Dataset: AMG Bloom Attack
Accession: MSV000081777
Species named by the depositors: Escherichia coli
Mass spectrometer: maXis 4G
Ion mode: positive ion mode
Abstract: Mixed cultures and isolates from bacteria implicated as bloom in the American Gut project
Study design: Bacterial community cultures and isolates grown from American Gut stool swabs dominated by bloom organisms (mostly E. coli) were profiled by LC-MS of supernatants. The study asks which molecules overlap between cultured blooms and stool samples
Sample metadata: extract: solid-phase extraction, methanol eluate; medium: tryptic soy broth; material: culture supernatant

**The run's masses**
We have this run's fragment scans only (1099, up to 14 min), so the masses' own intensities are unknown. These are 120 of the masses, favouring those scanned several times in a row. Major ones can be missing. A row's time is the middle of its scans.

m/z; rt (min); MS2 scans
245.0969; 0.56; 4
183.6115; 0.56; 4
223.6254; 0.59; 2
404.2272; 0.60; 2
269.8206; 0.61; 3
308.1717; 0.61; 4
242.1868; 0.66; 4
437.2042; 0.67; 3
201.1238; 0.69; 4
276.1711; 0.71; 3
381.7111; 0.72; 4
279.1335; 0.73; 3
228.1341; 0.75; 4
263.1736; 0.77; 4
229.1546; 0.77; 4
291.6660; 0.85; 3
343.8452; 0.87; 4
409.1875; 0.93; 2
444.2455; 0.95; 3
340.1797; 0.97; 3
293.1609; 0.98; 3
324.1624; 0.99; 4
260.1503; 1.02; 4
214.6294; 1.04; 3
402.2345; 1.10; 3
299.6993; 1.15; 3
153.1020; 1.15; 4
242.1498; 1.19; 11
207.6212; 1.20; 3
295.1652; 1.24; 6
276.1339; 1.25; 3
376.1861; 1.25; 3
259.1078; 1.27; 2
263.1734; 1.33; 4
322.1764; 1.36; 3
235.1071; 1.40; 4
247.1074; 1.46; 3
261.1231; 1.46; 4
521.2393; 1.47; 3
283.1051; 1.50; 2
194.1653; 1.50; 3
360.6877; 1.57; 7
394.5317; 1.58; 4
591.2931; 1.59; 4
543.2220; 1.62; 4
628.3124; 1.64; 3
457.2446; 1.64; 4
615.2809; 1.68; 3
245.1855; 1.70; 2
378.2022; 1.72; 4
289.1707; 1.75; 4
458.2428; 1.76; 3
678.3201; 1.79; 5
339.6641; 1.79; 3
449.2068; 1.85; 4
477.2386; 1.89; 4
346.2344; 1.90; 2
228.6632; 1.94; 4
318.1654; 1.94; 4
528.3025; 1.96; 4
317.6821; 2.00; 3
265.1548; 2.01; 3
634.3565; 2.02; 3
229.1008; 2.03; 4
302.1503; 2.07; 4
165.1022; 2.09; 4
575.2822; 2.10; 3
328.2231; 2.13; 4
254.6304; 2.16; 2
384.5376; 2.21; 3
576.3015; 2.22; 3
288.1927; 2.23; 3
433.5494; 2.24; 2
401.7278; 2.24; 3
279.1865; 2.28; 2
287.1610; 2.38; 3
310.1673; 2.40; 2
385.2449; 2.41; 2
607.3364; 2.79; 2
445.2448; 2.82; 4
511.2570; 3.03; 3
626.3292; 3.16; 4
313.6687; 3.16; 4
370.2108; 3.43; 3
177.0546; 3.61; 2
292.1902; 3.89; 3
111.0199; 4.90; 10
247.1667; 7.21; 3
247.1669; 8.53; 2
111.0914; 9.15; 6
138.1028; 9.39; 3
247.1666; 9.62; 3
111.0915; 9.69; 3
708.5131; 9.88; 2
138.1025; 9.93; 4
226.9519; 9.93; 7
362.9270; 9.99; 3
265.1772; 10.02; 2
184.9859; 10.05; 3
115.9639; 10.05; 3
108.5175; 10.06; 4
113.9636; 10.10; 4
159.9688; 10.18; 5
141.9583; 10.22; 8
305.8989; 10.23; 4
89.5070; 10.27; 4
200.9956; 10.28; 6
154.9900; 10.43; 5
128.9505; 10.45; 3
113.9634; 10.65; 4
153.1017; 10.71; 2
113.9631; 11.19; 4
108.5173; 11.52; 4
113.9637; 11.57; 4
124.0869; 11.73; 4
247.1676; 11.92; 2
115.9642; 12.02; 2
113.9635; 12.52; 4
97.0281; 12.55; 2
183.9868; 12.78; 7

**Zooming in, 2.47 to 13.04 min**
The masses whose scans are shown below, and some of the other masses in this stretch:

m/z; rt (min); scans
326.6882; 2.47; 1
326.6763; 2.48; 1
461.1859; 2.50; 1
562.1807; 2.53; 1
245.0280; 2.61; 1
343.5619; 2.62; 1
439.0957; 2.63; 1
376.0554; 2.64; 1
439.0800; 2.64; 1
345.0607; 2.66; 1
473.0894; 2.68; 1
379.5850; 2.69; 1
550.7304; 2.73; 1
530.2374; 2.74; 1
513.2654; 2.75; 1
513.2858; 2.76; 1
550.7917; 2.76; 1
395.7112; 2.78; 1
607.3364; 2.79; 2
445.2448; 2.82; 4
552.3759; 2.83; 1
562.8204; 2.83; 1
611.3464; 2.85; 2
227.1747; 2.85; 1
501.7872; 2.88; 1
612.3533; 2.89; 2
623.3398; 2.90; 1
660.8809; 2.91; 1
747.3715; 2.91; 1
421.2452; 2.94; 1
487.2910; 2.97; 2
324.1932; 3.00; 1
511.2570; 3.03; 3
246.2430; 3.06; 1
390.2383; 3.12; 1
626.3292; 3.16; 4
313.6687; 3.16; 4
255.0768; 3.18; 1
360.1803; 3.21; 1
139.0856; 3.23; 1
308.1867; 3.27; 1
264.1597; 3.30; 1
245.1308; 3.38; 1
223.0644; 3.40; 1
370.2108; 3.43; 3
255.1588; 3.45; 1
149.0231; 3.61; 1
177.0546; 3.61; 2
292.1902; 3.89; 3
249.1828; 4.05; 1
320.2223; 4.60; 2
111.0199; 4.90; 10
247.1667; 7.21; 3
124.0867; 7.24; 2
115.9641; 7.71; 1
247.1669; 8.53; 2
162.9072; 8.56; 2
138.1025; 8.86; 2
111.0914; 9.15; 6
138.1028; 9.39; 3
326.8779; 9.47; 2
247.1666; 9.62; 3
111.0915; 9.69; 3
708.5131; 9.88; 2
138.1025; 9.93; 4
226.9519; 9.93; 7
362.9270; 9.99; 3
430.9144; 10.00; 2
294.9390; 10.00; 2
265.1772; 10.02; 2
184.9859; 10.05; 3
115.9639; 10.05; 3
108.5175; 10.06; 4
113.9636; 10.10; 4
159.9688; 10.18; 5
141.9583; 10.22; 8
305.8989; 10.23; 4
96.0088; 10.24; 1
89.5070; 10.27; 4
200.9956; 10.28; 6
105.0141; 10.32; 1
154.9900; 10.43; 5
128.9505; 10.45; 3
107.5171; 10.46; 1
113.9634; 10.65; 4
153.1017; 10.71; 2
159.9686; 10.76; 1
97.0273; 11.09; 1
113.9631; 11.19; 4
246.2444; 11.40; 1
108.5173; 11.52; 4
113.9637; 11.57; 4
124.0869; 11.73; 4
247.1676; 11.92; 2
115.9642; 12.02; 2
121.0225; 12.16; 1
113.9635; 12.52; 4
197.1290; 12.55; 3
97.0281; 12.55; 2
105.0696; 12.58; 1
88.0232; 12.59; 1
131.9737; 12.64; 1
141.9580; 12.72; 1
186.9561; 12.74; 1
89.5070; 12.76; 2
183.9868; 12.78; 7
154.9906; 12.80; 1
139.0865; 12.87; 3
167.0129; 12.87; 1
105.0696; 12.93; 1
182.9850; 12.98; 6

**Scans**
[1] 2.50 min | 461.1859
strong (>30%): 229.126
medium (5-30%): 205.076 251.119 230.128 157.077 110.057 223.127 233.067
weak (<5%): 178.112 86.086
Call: Tentative formulas, best first: C22H29N4O5S+ 0.16.

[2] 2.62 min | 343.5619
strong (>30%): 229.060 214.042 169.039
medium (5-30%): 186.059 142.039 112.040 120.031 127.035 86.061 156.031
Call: Small ions: 112.040 C5H6NO2+, 86.061 C4H8NO+.

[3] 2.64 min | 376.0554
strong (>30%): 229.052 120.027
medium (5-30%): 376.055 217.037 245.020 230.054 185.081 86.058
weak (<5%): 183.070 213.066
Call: No confident match or formula.

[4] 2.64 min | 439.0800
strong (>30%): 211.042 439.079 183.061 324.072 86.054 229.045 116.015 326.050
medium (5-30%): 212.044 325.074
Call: Tentative formulas, best first: C18H19N2O9S+ 0.15.

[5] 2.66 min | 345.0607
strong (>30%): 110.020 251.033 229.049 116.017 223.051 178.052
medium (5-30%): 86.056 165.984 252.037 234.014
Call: Unknown.

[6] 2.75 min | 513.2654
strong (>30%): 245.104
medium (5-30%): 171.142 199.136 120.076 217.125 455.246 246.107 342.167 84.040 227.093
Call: Tentative composition C25H38N4NaO6+. This ion alone may not settle the call. Confidence 0.63.
Fragment ions:
  455.246: C24H36N2NaO5+ (CH2N2O lost)
  227.093: C12H11N4O+
  217.125: C6H18N4NaO3+
  120.076: C3H10N3O2+

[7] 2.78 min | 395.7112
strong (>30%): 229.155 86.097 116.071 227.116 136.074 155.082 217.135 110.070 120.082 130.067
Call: Small ions: 116.071 C5H10NO2+, 86.097 C5H12N+. Commonly read as 86.097 (leucine or isoleucine immonium), though other structures fit.

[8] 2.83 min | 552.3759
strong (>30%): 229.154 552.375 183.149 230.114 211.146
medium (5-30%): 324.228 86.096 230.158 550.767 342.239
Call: Likely formula C28H49N5O6 ([M+H]+, ion C28H50N5O6+). Confidence 0.87.
Fragment ions:
  552.375: C28H50N5O6+ (precursor)
  324.228: C17H30N3O3+
  230.114: C9H16N3O4+
  229.154: C11H21N2O3+
  211.146: C16H19+
  183.149: C10H19N2O+
  86.096: C5H12N+
Candidates for C28H49N5O6 [M+H]+, with the chance of each:
  CC(C)CC(N)C(=O)N1CCCC1C(=O)NC(CC(C)C)C(=O)N1CCCC1C(=O)NC(CC(C)C)C(=O)O: 0.11
  CCC(C)C(N)C(=O)N1CCCC1C(=O)NC(C(=O)N1CCCC1C(=O)NC(C(=O)O)C(C)CC)C(C)CC (in silico): 0.04
  something else: 0.85

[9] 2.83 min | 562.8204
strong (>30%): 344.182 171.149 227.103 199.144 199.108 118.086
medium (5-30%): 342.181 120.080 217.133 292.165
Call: Small ions: 118.086 C5H12NO2+.

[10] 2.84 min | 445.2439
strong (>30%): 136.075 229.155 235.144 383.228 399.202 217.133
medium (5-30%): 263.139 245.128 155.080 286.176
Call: Mass differences fit C2H6O to 399.202.

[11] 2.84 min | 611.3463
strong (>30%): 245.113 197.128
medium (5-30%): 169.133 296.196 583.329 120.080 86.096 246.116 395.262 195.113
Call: Small ions: 86.096 C5H12N+.

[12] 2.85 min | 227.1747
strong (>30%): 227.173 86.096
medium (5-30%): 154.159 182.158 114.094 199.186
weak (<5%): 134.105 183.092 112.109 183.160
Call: Likely formula C12H22N2O2 ([M+H]+, ion C12H23N2O2+). Confidence 0.91. Likely class: Carboxylic acids and derivatives. This scan alone may not settle the call.
Fragment ions:
  227.173: C12H23N2O2+ (precursor)
  154.159: C10H20N+ (C2H3NO2 lost)
  86.096: C5H12N+
Candidates for C12H22N2O2 [M+H]+, with the chance of each:
  Cyclo(L-leucyl-leucyl), CC(C)CC1NC(=O)C(CC(C)C)NC1=O: 0.30
  Cyclo-(Leu-Ile), CCC(C)C1N=C(O)C(CC(C)C)N=C1O: 0.09
  cyclo(L-isoleucyl-isoleucyl), CCC(C)C1NC(=O)C(C(C)CC)NC1=O: 0.05
  something else: 0.56

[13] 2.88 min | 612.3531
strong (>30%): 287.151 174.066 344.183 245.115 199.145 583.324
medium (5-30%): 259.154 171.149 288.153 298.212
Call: Unknown.

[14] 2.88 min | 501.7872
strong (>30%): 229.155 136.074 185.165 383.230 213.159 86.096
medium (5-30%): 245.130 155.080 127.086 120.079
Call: Small ions: 86.096 C5H12N+. Commonly read as 86.096 (leucine or isoleucine immonium), though other structures fit.

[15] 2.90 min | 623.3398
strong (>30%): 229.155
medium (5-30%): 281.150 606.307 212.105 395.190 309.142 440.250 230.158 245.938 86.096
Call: Likely formula C29H46N6O9 ([M+H]+, ion C29H47N6O9+). Confidence 0.77.
Fragment ions:
  606.307: C29H44N5O9+ (NH3 lost)
  229.155: C11H21N2O3+
  86.096: C5H12N+

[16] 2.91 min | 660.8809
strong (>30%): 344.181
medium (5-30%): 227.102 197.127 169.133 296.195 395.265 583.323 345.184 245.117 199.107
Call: Unassigned.

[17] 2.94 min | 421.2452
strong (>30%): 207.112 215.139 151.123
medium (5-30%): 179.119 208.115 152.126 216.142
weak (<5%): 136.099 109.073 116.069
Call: Likely formula C21H32N4O5 ([M+H]+, ion C21H33N4O5+). Confidence 0.83. Likely class: Carboxylic acids and derivatives.
Fragment ions:
  215.139: C10H19N2O3+
  207.112: C11H15N2O2+
  151.123: C9H15N2+

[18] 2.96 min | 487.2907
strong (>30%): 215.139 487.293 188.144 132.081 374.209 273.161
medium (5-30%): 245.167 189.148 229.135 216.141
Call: Likely formula C26H38N4O5 ([M+H]+, ion C26H39N4O5+). Confidence 0.75.
Fragment ions:
  487.293: C26H39N4O5+ (precursor)
  273.161: C16H21N2O2+
  245.167: C15H21N2O+
  229.135: C14H17N2O+
  215.139: C10H19N2O3+
  188.144: C13H18N+
  132.081: C9H10N+

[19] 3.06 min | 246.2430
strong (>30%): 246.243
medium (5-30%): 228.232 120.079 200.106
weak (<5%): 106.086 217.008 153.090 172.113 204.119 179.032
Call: Tentative composition C14H32NO2+.

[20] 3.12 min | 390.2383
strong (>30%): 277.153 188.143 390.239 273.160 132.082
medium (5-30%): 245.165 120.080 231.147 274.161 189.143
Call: Tentative composition C21H32N3O4+. Confidence 0.78.
Fragment ions:
  390.239: C21H32N3O4+ (precursor)
  277.153: C15H21N2O3+
  273.160: C16H21N2O2+
  245.165: C15H21N2O+
  231.147: C14H19N2O+
  188.143: C13H18N+
  132.082: C9H10N+
  120.080: C8H10N+

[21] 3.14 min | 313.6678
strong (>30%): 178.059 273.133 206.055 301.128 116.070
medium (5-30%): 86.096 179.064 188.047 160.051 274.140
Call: Small ions: 86.096 C5H12N+. Commonly read as 86.096 (leucine or isoleucine immonium), though other structures fit.

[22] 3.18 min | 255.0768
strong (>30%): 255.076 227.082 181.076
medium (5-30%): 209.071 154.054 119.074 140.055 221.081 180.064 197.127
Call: Likely formula C14H10N2O3 ([M+H]+, ion C14H11N2O3+). Confidence 0.88.
Fragment ions:
  255.076: C14H11N2O3+ (precursor)
  227.082: C13H11N2O2+ (CO lost)
  209.071: C13H9N2O+ (CH2O2 lost)
  181.076: C12H9N2+ (C2H2O3 lost)
Candidates for C14H10N2O3 [M+H]+, with the chance of each:
  Cc1ccc(O)c2nc3c(C=O)ccc(O)c3nc12: 0.17
  something else: 0.83

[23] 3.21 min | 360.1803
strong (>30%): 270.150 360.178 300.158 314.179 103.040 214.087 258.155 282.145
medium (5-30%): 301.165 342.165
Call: Likely formula C20H25NO5 ([M+H]+, ion C20H26NO5+). Confidence 0.72.
Fragment ions:
  360.178: C20H26NO5+ (precursor)
  300.158: C18H22NO3+ (C2H4O2 lost)
  270.150: C17H20NO2+ (C3H6O3 lost)
  214.087: C13H12NO2+
  103.040: C4H7O3+
Candidates for C20H25NO5 [M+H]+, with the chance of each:
  CCC(C)C=C(C)C=Cc1cc2c(cn1)C(=O)C(C)(O)C2(O)C(=O)OC: 0.38
  something else: 0.62

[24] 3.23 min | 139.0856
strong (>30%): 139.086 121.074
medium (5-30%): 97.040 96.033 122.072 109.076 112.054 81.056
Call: Composition C7H11N2O+; not identified further. This scan alone may not settle the call.

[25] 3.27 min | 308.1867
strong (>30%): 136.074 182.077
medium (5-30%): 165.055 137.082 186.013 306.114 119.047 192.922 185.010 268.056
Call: [M+H]+ of C17H25NO4; a weak lead is Tyr-C8:0, CCCCCCCC(=O)NC(Cc1ccc(O)cc1)C(=O)O or something close to it.

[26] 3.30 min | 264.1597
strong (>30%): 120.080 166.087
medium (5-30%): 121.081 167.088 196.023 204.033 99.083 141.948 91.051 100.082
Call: [M+H]+ of C15H21NO3; a weak lead is Phe-C6:0, CCCCCC(=O)NC(Cc1ccccc1)C(=O)O or something close to it. This scan alone may not settle the call. Confidence 0.65.
Fragment ions:
  166.087: C9H12NO2+ (C6H10O lost)
  120.080: C8H10N+
Candidates for C15H21NO3 [M+H]+, with the chance of each:
  Phe-C6:0, CCCCCC(=O)NC(Cc1ccccc1)C(=O)O: 0.38
  2-(4-methylpentanoylamino)-3-phenylpropanoic acid, CC(C)CCC(=O)NC(Cc1ccccc1)C(=O)O: 0.15
  something else: 0.47

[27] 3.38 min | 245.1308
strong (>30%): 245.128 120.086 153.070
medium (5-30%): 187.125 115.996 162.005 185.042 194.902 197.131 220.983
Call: Tentative composition C14H17N2O2+. This scan alone may not settle the call. Some main peaks are unassigned, so the spectrum may be mixed.

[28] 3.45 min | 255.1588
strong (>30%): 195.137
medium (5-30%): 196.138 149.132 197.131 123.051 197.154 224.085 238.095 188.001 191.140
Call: Tentative composition C14H23O4+. This scan alone may not settle the call. Confidence 0.79.
Fragment ions:
  197.154: C12H21O2+ (C2H2O2 lost)
  195.137: C12H19O2+ (C2H4O2 lost)
  149.132: C11H17+

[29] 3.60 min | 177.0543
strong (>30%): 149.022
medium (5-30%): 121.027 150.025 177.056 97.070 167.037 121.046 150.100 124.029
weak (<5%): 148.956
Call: Composition C10H9O3+; not identified further. This scan alone may not settle the call. Confidence 0.98.
Fragment ions:
  177.056: C10H9O3+ (precursor)
  149.022: C8H5O3+ (C2H4 lost)
  121.027: C7H5O2+ (C3H4O lost)
Candidates for C10H10O4 [M+H-H2O]+, with the chance of each:
  Monoethyl phthalate, CCOC(=O)c1ccccc1C(=O)O: 0.32
  something else: 0.68

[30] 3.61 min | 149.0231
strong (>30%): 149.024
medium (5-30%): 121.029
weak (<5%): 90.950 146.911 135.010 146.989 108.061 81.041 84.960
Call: Tentative composition C8H5O3+. May be an in-source fragment.

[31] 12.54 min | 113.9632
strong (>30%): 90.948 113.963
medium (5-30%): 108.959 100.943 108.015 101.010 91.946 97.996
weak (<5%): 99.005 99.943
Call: Reads as inorganic or metal-containing ion. Confidence 0.80.

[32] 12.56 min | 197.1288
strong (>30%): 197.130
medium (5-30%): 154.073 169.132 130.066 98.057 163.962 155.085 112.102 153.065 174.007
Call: Tentative composition C10H17N2O2+.

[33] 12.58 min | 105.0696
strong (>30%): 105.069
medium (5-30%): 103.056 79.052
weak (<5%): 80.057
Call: Composition C8H9+; not identified further. This scan alone may not settle the call.

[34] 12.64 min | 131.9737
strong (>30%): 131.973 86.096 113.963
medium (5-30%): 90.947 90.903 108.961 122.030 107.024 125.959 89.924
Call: Reads as inorganic or metal-containing ion. Confidence 0.80.

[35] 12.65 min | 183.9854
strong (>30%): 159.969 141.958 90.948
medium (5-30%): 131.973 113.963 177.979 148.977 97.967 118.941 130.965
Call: Reads as inorganic or metal-containing ion. Confidence 0.80.

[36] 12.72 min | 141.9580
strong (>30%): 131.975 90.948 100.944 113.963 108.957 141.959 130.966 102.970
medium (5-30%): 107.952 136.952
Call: Reads as inorganic or metal-containing ion. This scan alone may not settle the call. Confidence 0.78.

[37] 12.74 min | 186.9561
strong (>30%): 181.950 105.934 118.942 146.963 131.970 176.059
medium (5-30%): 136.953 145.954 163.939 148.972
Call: Reads as inorganic or metal-containing ion. This scan alone may not settle the call. Confidence 0.78.

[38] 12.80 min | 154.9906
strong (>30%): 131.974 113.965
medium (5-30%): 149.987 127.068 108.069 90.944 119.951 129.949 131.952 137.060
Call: Reads as inorganic or metal-containing ion. Confidence 0.80.

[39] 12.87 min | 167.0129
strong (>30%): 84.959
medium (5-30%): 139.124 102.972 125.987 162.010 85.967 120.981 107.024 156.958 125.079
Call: Reads as inorganic or metal-containing ion. Confidence 0.80.

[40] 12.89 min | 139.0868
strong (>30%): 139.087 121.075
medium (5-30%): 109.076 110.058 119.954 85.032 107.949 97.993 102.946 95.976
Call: Likely formula C7H10N2O ([M+H]+, ion C7H11N2O+).

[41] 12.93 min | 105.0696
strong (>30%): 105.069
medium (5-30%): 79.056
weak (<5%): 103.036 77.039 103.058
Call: Tentative composition C8H9+.

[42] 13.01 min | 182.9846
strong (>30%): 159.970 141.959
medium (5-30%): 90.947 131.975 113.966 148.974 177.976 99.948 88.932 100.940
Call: Reads as inorganic or metal-containing ion. Confidence 0.80.

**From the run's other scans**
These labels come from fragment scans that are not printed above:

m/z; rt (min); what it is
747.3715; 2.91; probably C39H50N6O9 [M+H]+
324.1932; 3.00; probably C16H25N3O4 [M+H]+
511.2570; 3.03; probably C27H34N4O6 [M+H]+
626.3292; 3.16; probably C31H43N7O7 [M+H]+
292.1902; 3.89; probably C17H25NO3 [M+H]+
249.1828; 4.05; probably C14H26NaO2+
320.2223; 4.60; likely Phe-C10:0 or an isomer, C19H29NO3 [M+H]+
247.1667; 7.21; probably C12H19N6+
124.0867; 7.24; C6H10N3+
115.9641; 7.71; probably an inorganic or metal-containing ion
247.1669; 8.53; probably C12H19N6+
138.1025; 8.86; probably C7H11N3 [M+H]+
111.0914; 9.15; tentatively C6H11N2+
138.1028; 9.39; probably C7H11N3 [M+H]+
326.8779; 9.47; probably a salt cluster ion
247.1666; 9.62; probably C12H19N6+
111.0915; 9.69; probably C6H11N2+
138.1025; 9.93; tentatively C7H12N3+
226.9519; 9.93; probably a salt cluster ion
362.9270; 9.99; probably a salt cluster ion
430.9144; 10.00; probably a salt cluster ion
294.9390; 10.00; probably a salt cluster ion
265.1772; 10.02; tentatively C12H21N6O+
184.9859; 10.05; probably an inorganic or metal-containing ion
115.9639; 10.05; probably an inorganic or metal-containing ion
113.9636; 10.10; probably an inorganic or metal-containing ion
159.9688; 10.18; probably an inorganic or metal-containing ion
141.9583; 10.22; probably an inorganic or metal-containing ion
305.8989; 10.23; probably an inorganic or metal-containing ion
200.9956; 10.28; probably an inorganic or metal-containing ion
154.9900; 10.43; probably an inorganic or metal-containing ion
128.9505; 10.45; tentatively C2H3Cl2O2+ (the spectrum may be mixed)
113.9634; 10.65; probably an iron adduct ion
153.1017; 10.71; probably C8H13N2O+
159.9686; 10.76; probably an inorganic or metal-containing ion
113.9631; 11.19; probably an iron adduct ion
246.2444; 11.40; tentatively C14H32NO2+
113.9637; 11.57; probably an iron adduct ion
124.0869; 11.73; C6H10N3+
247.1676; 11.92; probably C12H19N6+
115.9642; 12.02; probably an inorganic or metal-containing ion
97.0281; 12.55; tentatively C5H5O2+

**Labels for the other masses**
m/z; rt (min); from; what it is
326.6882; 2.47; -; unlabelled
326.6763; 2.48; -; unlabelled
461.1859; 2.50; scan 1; unlabelled
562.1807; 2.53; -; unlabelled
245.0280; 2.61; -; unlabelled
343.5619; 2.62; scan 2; unlabelled
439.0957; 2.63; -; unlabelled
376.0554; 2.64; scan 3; unlabelled
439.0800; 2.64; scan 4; unlabelled
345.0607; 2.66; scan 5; unlabelled
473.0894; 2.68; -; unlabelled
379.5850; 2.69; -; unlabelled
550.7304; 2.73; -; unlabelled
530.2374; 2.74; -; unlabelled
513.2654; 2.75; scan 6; tentatively C25H38N4NaO6+
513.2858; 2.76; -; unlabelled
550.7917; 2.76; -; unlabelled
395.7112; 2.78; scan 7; unlabelled
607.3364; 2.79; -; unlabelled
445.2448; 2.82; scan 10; unlabelled
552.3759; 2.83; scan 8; probably C28H49N5O6 [M+H]+
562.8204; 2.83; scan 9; unlabelled
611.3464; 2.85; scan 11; unlabelled
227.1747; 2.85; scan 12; probably C12H22N2O2 [M+H]+
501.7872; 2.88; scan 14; unlabelled
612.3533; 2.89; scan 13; unlabelled
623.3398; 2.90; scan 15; probably C29H46N6O9 [M+H]+
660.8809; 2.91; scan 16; unlabelled
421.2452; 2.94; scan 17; probably C21H32N4O5 [M+H]+
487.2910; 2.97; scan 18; probably C26H38N4O5 [M+H]+
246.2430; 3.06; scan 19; tentatively C14H32NO2+
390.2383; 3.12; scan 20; tentatively C21H32N3O4+
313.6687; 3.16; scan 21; unlabelled
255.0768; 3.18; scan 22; probably C14H10N2O3 [M+H]+
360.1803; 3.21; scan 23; probably C20H25NO5 [M+H]+
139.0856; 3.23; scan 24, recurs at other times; probably C7H11N2O+ (perhaps background, or a peak's tail)
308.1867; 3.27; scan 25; tentatively Tyr-C8:0 or an isomer, C17H25NO4 [M+H]+
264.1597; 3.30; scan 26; tentatively Phe-C6:0 or an isomer, C15H21NO3 [M+H]+
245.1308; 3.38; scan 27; tentatively C14H17N2O2+ (the spectrum may be mixed)
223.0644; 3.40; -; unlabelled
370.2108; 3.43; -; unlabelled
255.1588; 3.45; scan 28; tentatively C14H23O4+
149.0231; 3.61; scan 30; tentatively C8H5O3+
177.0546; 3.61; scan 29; probably C10H9O3+
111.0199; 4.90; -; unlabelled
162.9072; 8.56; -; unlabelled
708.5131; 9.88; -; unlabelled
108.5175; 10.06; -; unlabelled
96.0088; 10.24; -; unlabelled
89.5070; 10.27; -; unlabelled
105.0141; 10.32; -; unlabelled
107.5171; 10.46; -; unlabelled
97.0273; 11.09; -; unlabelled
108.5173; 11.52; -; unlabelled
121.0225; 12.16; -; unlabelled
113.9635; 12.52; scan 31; probably an inorganic or metal-containing ion
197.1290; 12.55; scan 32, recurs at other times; tentatively C10H17N2O2+ (perhaps background, or a peak's tail)
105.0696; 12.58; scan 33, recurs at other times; probably C8H9+ (perhaps background, or a peak's tail)
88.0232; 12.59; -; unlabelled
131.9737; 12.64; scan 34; probably an inorganic or metal-containing ion
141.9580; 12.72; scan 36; probably an inorganic or metal-containing ion
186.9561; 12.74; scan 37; probably an inorganic or metal-containing ion
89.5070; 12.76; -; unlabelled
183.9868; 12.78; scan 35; probably an inorganic or metal-containing ion
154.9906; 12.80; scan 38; probably an inorganic or metal-containing ion
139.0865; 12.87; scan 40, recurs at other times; probably C7H10N2O [M+H]+ (perhaps background, or a peak's tail)
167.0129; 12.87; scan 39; probably an inorganic or metal-containing ion
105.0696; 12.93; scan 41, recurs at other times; tentatively C8H9+ (perhaps background, or a peak's tail)
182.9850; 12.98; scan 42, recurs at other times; probably an inorganic or metal-containing ion (perhaps background, or a peak's tail)